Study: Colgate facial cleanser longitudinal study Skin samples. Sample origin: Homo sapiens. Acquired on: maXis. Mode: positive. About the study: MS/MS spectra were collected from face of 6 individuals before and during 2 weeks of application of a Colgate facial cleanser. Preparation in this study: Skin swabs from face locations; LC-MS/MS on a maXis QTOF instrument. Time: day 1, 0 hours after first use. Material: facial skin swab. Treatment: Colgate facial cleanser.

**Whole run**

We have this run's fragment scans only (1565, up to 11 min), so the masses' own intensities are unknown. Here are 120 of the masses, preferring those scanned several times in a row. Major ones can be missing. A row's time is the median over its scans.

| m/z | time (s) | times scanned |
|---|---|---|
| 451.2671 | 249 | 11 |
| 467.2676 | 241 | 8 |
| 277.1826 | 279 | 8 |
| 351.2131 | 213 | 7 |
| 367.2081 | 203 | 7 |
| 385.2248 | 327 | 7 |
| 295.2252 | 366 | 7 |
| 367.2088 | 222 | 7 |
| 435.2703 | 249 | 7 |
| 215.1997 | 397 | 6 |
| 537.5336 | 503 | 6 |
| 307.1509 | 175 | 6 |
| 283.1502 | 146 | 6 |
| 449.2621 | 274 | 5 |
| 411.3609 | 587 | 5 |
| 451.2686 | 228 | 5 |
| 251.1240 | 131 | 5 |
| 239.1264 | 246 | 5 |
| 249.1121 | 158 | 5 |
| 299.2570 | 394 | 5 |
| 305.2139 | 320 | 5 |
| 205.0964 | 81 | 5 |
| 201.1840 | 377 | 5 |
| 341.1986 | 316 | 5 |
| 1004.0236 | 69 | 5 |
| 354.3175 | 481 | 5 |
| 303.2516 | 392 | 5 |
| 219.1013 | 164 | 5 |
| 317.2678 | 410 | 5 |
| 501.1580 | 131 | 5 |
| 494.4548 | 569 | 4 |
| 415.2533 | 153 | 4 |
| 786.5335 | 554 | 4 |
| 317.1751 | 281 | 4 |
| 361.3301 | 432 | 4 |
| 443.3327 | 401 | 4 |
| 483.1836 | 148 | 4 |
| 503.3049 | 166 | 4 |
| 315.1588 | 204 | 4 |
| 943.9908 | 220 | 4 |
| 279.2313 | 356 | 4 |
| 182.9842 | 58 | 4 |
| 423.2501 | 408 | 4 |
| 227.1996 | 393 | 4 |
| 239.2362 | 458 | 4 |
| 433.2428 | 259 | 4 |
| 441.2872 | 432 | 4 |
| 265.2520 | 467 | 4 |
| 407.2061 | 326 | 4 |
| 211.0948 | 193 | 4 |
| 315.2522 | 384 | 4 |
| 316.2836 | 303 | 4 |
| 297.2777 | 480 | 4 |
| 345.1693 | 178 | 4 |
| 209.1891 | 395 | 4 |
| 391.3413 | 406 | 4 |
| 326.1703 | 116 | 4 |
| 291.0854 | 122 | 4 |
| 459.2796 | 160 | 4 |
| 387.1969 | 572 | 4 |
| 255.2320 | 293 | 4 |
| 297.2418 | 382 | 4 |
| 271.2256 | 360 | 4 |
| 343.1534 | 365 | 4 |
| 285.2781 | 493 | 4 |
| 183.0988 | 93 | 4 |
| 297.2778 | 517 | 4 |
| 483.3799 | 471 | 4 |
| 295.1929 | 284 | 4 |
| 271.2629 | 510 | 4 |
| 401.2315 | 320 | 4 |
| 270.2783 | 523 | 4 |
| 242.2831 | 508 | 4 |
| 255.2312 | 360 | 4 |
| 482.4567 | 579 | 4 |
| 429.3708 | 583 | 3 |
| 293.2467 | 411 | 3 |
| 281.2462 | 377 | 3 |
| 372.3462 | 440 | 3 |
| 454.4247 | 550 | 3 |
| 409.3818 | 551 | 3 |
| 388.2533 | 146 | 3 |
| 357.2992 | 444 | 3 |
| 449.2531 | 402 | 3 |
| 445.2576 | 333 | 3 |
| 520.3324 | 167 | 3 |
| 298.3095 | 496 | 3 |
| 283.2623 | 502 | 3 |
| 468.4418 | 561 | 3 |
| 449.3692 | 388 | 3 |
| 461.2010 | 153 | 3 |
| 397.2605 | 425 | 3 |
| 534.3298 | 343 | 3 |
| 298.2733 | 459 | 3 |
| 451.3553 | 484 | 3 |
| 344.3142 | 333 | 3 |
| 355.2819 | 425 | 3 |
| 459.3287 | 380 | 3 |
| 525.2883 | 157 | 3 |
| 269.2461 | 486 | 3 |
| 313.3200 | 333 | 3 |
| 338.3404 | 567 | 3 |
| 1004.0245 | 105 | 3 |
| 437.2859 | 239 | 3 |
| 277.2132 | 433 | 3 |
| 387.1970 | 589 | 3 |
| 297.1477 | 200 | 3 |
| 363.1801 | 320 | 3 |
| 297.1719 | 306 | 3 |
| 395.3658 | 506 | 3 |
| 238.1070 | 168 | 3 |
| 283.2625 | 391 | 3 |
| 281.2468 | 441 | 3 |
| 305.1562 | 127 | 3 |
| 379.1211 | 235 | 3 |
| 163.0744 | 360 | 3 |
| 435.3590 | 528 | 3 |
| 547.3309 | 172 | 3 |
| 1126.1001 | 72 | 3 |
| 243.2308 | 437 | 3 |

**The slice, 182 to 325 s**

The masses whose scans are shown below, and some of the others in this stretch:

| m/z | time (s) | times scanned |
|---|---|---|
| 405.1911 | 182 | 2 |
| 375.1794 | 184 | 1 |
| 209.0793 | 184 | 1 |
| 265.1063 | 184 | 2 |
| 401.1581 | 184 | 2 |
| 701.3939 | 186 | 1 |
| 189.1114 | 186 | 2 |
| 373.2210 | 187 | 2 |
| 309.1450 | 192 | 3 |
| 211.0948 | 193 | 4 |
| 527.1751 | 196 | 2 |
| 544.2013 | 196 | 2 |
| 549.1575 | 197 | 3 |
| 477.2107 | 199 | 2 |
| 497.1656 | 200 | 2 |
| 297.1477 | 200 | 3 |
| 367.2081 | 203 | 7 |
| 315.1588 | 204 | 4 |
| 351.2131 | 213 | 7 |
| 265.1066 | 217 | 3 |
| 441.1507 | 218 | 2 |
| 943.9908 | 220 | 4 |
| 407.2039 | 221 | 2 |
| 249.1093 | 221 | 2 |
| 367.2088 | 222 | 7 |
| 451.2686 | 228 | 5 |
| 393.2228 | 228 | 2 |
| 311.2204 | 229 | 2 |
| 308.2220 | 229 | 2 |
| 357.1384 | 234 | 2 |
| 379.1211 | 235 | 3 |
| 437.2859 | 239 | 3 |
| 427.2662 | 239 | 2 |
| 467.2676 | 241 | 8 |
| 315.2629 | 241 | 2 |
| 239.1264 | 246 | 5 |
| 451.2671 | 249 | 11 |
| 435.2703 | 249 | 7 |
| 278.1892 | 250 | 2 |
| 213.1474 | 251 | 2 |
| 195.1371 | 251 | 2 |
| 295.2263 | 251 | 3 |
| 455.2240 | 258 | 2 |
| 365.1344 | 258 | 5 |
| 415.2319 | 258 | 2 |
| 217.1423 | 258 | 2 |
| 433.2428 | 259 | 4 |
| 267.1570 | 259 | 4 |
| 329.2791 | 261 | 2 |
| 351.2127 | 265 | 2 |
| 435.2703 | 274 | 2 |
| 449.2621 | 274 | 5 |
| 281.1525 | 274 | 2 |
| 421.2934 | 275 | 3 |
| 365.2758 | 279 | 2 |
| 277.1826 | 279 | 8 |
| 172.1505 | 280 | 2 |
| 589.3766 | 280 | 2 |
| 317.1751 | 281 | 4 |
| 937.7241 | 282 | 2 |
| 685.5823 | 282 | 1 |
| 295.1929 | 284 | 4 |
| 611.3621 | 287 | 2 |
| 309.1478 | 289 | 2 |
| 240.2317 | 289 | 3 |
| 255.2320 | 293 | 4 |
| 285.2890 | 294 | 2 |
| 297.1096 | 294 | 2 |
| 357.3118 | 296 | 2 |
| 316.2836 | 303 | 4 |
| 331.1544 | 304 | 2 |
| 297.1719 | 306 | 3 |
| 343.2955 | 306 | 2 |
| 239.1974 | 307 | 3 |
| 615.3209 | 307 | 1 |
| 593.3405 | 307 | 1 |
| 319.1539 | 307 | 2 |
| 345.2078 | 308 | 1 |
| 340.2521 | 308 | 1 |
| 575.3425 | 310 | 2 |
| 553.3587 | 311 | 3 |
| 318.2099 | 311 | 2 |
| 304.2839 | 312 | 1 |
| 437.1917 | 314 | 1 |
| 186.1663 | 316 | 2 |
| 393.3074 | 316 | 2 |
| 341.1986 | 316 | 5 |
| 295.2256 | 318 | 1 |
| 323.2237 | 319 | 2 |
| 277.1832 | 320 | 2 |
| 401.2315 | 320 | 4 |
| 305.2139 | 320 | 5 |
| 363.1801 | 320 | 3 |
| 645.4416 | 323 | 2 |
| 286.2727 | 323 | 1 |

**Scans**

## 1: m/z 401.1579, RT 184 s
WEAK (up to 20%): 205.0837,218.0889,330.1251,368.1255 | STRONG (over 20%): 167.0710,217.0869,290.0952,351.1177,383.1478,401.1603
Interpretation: Ion formula C22H25O7+; adduct and structure open.

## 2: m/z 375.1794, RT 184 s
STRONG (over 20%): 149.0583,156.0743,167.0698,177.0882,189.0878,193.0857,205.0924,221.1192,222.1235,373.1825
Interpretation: Ion C21H27O6+, likely [M+H]+ of C21H26O6; structure open.

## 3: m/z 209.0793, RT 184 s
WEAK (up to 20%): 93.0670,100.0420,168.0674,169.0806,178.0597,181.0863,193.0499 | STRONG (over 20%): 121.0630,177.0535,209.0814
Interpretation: Best ion formula, uncertain: C11H13O4+.

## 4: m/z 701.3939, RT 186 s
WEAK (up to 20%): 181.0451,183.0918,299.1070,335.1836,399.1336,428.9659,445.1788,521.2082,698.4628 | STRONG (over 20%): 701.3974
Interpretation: Best ion formula, uncertain: C30H62NaO16+. Another ion of the same compound would help confirm this.

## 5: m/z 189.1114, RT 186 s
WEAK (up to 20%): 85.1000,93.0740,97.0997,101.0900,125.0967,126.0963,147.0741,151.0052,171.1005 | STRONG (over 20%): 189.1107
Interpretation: [M+H]+ of C9H16O4; best candidate, uncertain: Azelaic acid, O=C(O)CCCCCCCC(=O)O. Estimated probability 0.66. Class: Fatty Acyls. A better scan would help confirm this.
Structure candidates for C9H16O4 [M+H]+, most likely first: Azelaic acid, O=C(O)CCCCCCCC(=O)O 0.66 | other 0.34
Assigned peaks: 85.1000 C6H13+ | 125.0967 C8H13O+ | 171.1005 C9H15O3+ | 189.1107 C9H17O4+ precursor

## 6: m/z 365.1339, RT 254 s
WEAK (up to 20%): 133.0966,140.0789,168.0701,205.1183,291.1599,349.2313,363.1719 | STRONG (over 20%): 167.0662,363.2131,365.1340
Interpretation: Ion formula C20H22NaO5+; adduct and structure open. Another ion of the same compound would help confirm this.

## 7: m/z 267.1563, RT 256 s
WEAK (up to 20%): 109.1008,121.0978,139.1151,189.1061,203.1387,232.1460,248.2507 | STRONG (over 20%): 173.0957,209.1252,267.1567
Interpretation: Best ion formula, uncertain: C13H24NaO4+.

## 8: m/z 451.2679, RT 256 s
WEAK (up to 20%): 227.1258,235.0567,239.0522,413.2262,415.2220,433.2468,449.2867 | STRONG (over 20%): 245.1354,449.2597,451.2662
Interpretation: Not annotated.

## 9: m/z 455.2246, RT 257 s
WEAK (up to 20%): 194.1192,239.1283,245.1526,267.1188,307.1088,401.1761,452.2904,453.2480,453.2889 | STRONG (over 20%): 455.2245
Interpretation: Ion formula C21H36NaO9+; adduct and structure open. Another ion of the same compound would help confirm this.

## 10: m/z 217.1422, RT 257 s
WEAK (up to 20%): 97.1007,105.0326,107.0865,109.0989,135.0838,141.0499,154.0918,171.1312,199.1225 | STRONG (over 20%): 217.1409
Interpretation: Low-mass fragments fit 97.1007 C7H13+.

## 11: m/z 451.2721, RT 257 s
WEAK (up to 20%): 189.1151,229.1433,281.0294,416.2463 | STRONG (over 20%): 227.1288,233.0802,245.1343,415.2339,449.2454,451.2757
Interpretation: Best ion formula, uncertain: C21H40NO9+. What was isolated is the M+1 isotope of that ion.

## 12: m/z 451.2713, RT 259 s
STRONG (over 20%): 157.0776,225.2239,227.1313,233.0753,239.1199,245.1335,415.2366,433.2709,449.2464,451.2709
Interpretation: Best ion formula, uncertain: C21H40NO9+. What was isolated is the M+1 isotope of that ion.

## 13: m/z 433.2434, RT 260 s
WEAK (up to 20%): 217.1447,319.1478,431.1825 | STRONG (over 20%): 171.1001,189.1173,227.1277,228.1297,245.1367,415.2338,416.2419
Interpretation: Ion formula C21H37O9+; adduct and structure open. A better scan would help confirm this.

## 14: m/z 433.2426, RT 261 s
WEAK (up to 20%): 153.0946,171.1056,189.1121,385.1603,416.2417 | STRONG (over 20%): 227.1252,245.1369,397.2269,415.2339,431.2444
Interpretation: Best ion formula, uncertain: C21H37O9+. Much of the strong signal is not assigned to this ion.

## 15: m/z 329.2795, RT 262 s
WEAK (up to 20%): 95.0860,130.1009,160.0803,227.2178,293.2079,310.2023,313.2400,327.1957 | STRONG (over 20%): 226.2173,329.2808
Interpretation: Ion C18H37N2O3+, likely [M+H]+ of C18H36N2O3; structure open. A better scan would help confirm this. Estimated probability 0.75.
Assigned peaks: 95.0860 C7H11+ | 226.2173 C14H28NO+ | 329.2808 C18H37N2O3+ precursor

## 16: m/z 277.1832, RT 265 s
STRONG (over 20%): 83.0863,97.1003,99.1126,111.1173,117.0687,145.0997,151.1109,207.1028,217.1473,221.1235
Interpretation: Ion C14H29O3S+, likely [M+H]+ of C14H28O3S; structure open. A better scan would help confirm this. Estimated probability 0.73.
Structure candidates, most likely first: sodium-tetradecyl-sulfate, CCCCC(CC)CCC(CC(C)C)OS(=O)(=O)O as [M+H-H2O]+ 0.17 | 4,4-bis(2-methylpropyl)cyclohexane-1-sulfonic acid, CC(C)CC1(CC(C)C)CCC(S(=O)(=O)O)CC1 as [M+H]+ 0.04 | other 0.79
Assigned peaks: 83.0863 C6H11+ | 97.1003 C7H13+ | 111.1173 C8H15+ | 117.0687 C9H9+ | 145.0997 C11H13+ | 151.1109 C10H15O+

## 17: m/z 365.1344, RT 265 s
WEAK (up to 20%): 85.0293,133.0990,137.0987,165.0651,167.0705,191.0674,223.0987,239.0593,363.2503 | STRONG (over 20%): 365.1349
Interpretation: Best ion formula, uncertain: C20H22NaO5+. Another ion of the same compound would help confirm this.

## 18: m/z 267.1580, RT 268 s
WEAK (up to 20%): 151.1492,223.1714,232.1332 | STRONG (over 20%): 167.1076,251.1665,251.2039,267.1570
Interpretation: Best ion formula, uncertain: C15H23O4+.

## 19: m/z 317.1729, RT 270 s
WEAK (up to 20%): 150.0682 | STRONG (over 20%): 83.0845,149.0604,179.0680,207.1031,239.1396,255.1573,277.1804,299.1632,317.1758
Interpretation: Best ion formula, uncertain: C19H25O4+. A better scan would help confirm this. Estimated probability 0.87.
Assigned peaks: 83.0845 C6H11+ | 149.0604 C9H9O2+ | 299.1632 C19H23O3+ | 317.1758 C19H25O4+ precursor

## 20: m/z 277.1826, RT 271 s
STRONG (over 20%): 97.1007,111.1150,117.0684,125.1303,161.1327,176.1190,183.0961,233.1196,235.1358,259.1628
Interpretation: Best ion formula, uncertain: C14H29O3S+.

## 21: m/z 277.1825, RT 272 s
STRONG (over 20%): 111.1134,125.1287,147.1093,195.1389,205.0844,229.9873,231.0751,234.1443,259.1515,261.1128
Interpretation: Best ion formula, uncertain: C14H29O3S+. A better scan would help confirm this. Much of the strong signal is not assigned to this ion.

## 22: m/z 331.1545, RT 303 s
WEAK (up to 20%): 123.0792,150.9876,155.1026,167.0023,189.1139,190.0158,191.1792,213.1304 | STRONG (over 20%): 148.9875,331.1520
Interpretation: Best ion formula, uncertain: C14H28NaO5S+. Estimated probability 0.64.
Structure candidates for C14H28O5S [M+Na]+, most likely first: 2-dodecanoyloxyethanesulfonic acid, CCCCCCCCCCCC(=O)OCCS(=O)(=O)O 0.07 | Acetic acid, sulfo-, 1-dodecyl ester, CCCCCCCCCCCCOC(=O)CS(=O)(=O)O 0.03 | other 0.90
Assigned peaks: 123.0792 C8H11O+ | 148.9875 C2H6NaO4S+ | 213.1304 C12H21OS+ | 331.1520 C14H28NaO5S+ precursor

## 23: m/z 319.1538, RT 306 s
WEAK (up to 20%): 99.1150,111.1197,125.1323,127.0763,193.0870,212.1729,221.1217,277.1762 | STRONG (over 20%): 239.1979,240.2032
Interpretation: Neutral losses: SO3 to 239.1979. Low-mass fragments fit 127.0763 C7H11O2+, 125.1323 C9H17+.

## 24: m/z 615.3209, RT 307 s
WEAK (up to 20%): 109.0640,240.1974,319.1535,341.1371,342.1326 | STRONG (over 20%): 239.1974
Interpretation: Best ion formula, uncertain: C26H56NaO10S2+. Estimated probability 0.79. Class: Organic sulfuric acids and derivatives.
Structure candidates for C13H28O5S [2M+Na]+, most likely first: 13-hydroxytridecyl hydrogen sulfate, O=S(=O)(O)OCCCCCCCCCCCCCO 0.08 | CCCCCCCCCCOCCCOS(=O)(=O)O (in silico) 0.03 | other 0.89
Assigned peaks: 239.1974 C13H28NaO2+

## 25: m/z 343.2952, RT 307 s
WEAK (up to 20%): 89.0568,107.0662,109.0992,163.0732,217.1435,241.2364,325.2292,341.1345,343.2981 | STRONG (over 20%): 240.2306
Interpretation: Best ion formula, uncertain: C19H39N2O3+. A better scan would help confirm this. Estimated probability 0.88.
Assigned peaks: 240.2306 C15H30NO+ | 343.2981 C19H39N2O3+ precursor

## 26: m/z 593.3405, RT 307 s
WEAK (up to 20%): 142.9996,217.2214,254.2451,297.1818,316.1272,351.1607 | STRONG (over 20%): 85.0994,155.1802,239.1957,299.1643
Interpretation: Best ion formula, uncertain: C26H57O10S2+. Another ion of the same compound would help confirm this. Much of the strong signal is not assigned to this ion.

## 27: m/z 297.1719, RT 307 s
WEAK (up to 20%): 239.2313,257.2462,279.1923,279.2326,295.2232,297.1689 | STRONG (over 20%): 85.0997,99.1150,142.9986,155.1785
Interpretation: Low-mass fragments fit 155.1785 C11H23+, 85.0997 C6H13+.

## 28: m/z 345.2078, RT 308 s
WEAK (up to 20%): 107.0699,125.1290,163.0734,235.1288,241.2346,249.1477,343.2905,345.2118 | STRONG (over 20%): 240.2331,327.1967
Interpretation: Best ion formula, uncertain: C21H29O4+. A better scan would help confirm this. Much of the strong signal is not assigned to this ion.

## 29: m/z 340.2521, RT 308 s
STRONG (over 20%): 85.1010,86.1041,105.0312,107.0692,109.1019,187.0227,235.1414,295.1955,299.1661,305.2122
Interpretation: Neutral losses: C2H7N to 295.1955. Low-mass fragments fit 109.1019 C8H13+, 107.0692 C4H11O3+, 85.1010 C6H13+.

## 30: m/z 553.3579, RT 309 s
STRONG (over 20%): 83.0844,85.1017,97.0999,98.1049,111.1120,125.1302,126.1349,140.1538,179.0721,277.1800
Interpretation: Low-mass fragments fit 97.0999 C7H13+, 85.1017 C6H13+, 83.0844 C6H11+.

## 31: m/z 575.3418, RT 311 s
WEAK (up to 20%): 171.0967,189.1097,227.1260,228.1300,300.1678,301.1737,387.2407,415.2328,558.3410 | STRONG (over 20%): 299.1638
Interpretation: Ion formula C29H51O11+; adduct and structure open. A better scan would help confirm this. Estimated probability 0.96.
Assigned peaks: 227.1260 C12H19O4+ | 299.1638 C19H23O3+ | 415.2328 C21H35O8+

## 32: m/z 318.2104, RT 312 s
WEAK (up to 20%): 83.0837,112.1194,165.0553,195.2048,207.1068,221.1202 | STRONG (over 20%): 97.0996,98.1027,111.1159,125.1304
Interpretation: Best ion formula, uncertain: C16H32NO3S+. A better scan would help confirm this. Much of the strong signal is not assigned to this ion.

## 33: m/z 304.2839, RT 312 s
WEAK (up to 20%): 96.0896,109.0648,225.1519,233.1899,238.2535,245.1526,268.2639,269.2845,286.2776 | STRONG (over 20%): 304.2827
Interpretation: Best ion formula, uncertain: C17H38NO3+.

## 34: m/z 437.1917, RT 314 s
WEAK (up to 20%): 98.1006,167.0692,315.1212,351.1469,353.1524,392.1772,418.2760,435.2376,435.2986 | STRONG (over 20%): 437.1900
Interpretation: Best ion formula, uncertain: C24H30NaO6+. A better scan would help confirm this.

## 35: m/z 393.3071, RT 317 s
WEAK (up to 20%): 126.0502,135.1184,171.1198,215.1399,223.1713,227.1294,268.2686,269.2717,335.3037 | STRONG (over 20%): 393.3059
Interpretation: Best ion formula, uncertain: C21H42N2NaO3+. A better scan would help confirm this.

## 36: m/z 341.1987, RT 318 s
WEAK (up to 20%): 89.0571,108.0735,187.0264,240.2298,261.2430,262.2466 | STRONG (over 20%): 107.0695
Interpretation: [M+H]+ of C15H32O6S; a weak lead is 2-(2-undecoxyethoxy)ethyl hydrogen sulfate, CCCCCCCCCCCOCCOCCOS(=O)(=O)O or something close to it. Estimated probability 0.59. Class: Organic sulfuric acids and derivatives.
Assigned peaks: 107.0695 C4H11O3+ | 187.0264 C4H11O6S+ | 261.2430 C15H33O3+

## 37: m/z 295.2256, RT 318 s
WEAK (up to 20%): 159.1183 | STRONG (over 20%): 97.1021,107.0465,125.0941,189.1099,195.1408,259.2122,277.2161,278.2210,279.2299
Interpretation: Ion C18H31O3+, likely [M+H]+ of C18H30O3; structure open. Much of the strong signal is not assigned to this ion.

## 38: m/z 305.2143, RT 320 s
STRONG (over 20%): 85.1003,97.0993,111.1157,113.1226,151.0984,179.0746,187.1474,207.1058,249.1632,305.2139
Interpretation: Best ion formula, uncertain: C16H33O3S+. A better scan would help confirm this.

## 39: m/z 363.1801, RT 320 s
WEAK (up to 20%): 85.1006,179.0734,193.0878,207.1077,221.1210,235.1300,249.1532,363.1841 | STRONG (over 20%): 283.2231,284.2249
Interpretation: Elutes with scan 36, and the two masses fit one molecule, C15H32O6S, as [M+H]+ there and [M+Na]+ here. The ion is then C15H32NaO6S+.
Structure candidates for C15H32O6S [M+Na]+, most likely first: 2-(2-undecoxyethoxy)ethyl hydrogen sulfate, CCCCCCCCCCCOCCOCCOS(=O)(=O)O 0.24 | (3-dodecoxy-2-hydroxypropyl) hydrogen sulfate, CCCCCCCCCCCCOCC(O)COS(=O)(=O)O 0.12 | (2-dodecoxy-3-hydroxypropyl) hydrogen sulfate, CCCCCCCCCCCCOC(CO)COS(=O)(=O)O 0.04 | 2,3-dihydroxypentadecyl hydrogen sulfate, CCCCCCCCCCCCC(O)C(O)COS(=O)(=O)O 0.03 | other 0.57
Assigned peaks: 85.1006 C6H13+ | 179.0734 C7H15O3S+ | 193.0878 C8H17O3S+ | 221.1210 C10H21O3S+ | 249.1532 C12H25O3S+ | 283.2231 C15H32NaO3+ | 363.1841 C15H32NaO6S+ precursor

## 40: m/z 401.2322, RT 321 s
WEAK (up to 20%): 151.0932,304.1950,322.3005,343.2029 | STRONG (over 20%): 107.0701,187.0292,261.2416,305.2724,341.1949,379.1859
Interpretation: Low-mass fragments fit 107.0701 C4H11O3+.

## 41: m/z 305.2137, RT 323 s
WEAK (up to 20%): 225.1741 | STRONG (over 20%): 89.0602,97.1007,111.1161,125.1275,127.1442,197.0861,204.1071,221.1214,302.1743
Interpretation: Best ion formula, uncertain: C16H33O3S+. A better scan would help confirm this. Much of the strong signal is not assigned to this ion.

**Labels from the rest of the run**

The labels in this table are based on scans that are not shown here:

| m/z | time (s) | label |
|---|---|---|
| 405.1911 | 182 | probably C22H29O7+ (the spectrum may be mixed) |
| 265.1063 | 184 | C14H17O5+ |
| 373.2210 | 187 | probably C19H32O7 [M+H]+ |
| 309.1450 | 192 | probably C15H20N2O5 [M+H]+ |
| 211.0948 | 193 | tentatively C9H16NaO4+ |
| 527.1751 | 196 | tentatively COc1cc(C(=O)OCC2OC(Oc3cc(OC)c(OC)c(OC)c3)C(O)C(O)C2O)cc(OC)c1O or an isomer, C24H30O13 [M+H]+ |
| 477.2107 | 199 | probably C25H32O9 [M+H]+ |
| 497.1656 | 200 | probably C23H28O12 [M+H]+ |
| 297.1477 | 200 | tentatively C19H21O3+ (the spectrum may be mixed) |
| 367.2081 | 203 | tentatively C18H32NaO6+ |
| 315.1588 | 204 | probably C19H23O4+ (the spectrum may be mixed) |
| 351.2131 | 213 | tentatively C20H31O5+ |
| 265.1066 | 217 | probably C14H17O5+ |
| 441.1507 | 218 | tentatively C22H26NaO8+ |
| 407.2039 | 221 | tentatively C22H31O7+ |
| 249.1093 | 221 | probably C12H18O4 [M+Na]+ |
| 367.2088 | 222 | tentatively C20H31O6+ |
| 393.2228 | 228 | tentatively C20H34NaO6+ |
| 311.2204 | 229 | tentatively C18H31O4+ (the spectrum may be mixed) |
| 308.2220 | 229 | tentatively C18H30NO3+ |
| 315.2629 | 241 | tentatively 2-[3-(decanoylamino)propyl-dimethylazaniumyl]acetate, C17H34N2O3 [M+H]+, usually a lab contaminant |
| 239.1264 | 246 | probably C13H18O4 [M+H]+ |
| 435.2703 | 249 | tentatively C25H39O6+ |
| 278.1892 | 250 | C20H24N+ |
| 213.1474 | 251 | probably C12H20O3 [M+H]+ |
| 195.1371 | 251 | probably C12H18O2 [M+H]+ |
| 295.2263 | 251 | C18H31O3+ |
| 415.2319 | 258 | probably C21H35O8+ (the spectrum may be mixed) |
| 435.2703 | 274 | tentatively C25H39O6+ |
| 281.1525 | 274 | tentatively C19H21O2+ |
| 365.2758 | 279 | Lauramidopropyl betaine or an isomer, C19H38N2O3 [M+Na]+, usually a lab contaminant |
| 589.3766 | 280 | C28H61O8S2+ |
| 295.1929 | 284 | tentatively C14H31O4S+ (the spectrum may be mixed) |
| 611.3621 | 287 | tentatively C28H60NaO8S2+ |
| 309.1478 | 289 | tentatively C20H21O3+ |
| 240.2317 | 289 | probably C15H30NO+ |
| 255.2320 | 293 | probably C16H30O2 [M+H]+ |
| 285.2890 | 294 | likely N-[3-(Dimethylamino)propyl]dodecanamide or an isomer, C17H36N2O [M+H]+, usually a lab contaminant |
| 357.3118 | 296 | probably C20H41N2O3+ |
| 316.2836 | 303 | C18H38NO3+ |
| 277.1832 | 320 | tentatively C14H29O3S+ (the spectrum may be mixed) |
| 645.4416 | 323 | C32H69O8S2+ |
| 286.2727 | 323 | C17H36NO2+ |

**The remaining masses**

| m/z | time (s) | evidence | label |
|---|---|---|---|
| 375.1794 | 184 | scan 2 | probably C21H26O6 [M+H]+ |
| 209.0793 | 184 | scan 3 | tentatively C11H13O4+ |
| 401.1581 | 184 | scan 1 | probably C22H25O7+ |
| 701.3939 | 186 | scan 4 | tentatively C30H62NaO16+ |
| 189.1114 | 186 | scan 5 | tentatively Azelaic acid, C9H16O4 [M+H]+ |
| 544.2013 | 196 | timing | probably [M+NH4]+ of the molecule that gives 527.1751 (C24H30O13) |
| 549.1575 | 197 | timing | probably [M+Na]+ of the molecule that gives 527.1751 (C24H30O13) |
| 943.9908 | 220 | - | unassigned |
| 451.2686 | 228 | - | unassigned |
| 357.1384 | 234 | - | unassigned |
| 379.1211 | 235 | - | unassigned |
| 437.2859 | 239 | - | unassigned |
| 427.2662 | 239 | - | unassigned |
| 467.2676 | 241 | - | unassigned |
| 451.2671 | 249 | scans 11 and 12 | perhaps an isotope peak of C21H40NO9+ |
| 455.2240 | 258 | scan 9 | probably C21H36NaO9+ |
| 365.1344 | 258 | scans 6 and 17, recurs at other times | probably C20H22NaO5+ (perhaps background, or a peak's tail) |
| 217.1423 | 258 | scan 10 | unassigned |
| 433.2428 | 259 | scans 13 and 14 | probably C21H37O9+ |
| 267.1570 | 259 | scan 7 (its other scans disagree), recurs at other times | tentatively C13H24NaO4+ (perhaps background, or a peak's tail) |
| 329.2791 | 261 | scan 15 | probably C18H36N2O3 [M+H]+ |
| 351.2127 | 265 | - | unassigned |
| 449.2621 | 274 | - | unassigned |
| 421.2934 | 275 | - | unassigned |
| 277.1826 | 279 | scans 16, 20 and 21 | probably C14H28O3S [M+H]+ |
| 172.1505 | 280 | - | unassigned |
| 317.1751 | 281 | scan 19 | tentatively C19H25O4+ |
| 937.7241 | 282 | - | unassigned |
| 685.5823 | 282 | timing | probably [2M+H]+ of the molecule that gives 365.2758 (Lauramidopropyl betaine or an isomer), usually a lab contaminant |
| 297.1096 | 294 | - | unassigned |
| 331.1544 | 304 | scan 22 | tentatively C14H28NaO5S+ |
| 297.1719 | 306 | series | probably an ethoxylated polymer, one of a series with steps of C2H4O |
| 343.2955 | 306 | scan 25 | tentatively C19H39N2O3+ |
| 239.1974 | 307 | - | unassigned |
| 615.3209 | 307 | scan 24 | tentatively C26H56NaO10S2+ |
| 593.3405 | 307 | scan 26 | tentatively C26H57O10S2+ (the spectrum may be mixed) |
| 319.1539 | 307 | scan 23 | unassigned |
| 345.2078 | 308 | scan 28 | tentatively C21H29O4+ (the spectrum may be mixed) |
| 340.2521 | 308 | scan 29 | unassigned |
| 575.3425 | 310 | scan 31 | probably C29H51O11+ |
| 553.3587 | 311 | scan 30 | unassigned |
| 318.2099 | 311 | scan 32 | tentatively C16H32NO3S+ (the spectrum may be mixed) |
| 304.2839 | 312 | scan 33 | tentatively C17H38NO3+ |
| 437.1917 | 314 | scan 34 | tentatively C24H30NaO6+ |
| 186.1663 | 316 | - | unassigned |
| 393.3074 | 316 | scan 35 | tentatively C21H42N2NaO3+ |
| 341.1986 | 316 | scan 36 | tentatively 2-(2-undecoxyethoxy)ethyl hydrogen sulfate or an isomer, C15H32O6S [M+H]+, usually a lab contaminant |
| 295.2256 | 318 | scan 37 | probably C18H30O3 [M+H]+ (the spectrum may be mixed) |
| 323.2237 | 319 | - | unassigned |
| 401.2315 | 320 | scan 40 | unassigned |
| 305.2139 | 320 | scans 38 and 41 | tentatively C16H33O3S+ |
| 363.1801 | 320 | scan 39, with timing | probably [M+Na]+ of the molecule that gives 341.1986 (tentatively 2-(2-undecoxyethoxy)ethyl hydrogen sulfate or an isomer), usually a lab contaminant |

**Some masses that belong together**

- At 196 s, 3 masses probably come from one molecule, tentatively COc1cc(C(=O)OCC2OC(Oc3cc(OC)c(OC)c(OC)c3)C(O)C(O)C2O)cc(OC)c1O or an isomer (C24H30O13): 527.1751 [M+H]+, 549.1575 [M+Na]+ and 544.2013 [M+NH4]+.
- At 279 s, 2 masses probably come from one molecule, Lauramidopropyl betaine or an isomer (C19H38N2O3), usually a lab contaminant: 365.2758 [M+Na]+ and 685.5823 [2M+H]+.
- At 316 s, 2 masses probably come from one molecule, tentatively 2-(2-undecoxyethoxy)ethyl hydrogen sulfate or an isomer (C15H32O6S), usually a lab contaminant: 341.1986 [M+H]+ and 363.1801 [M+Na]+.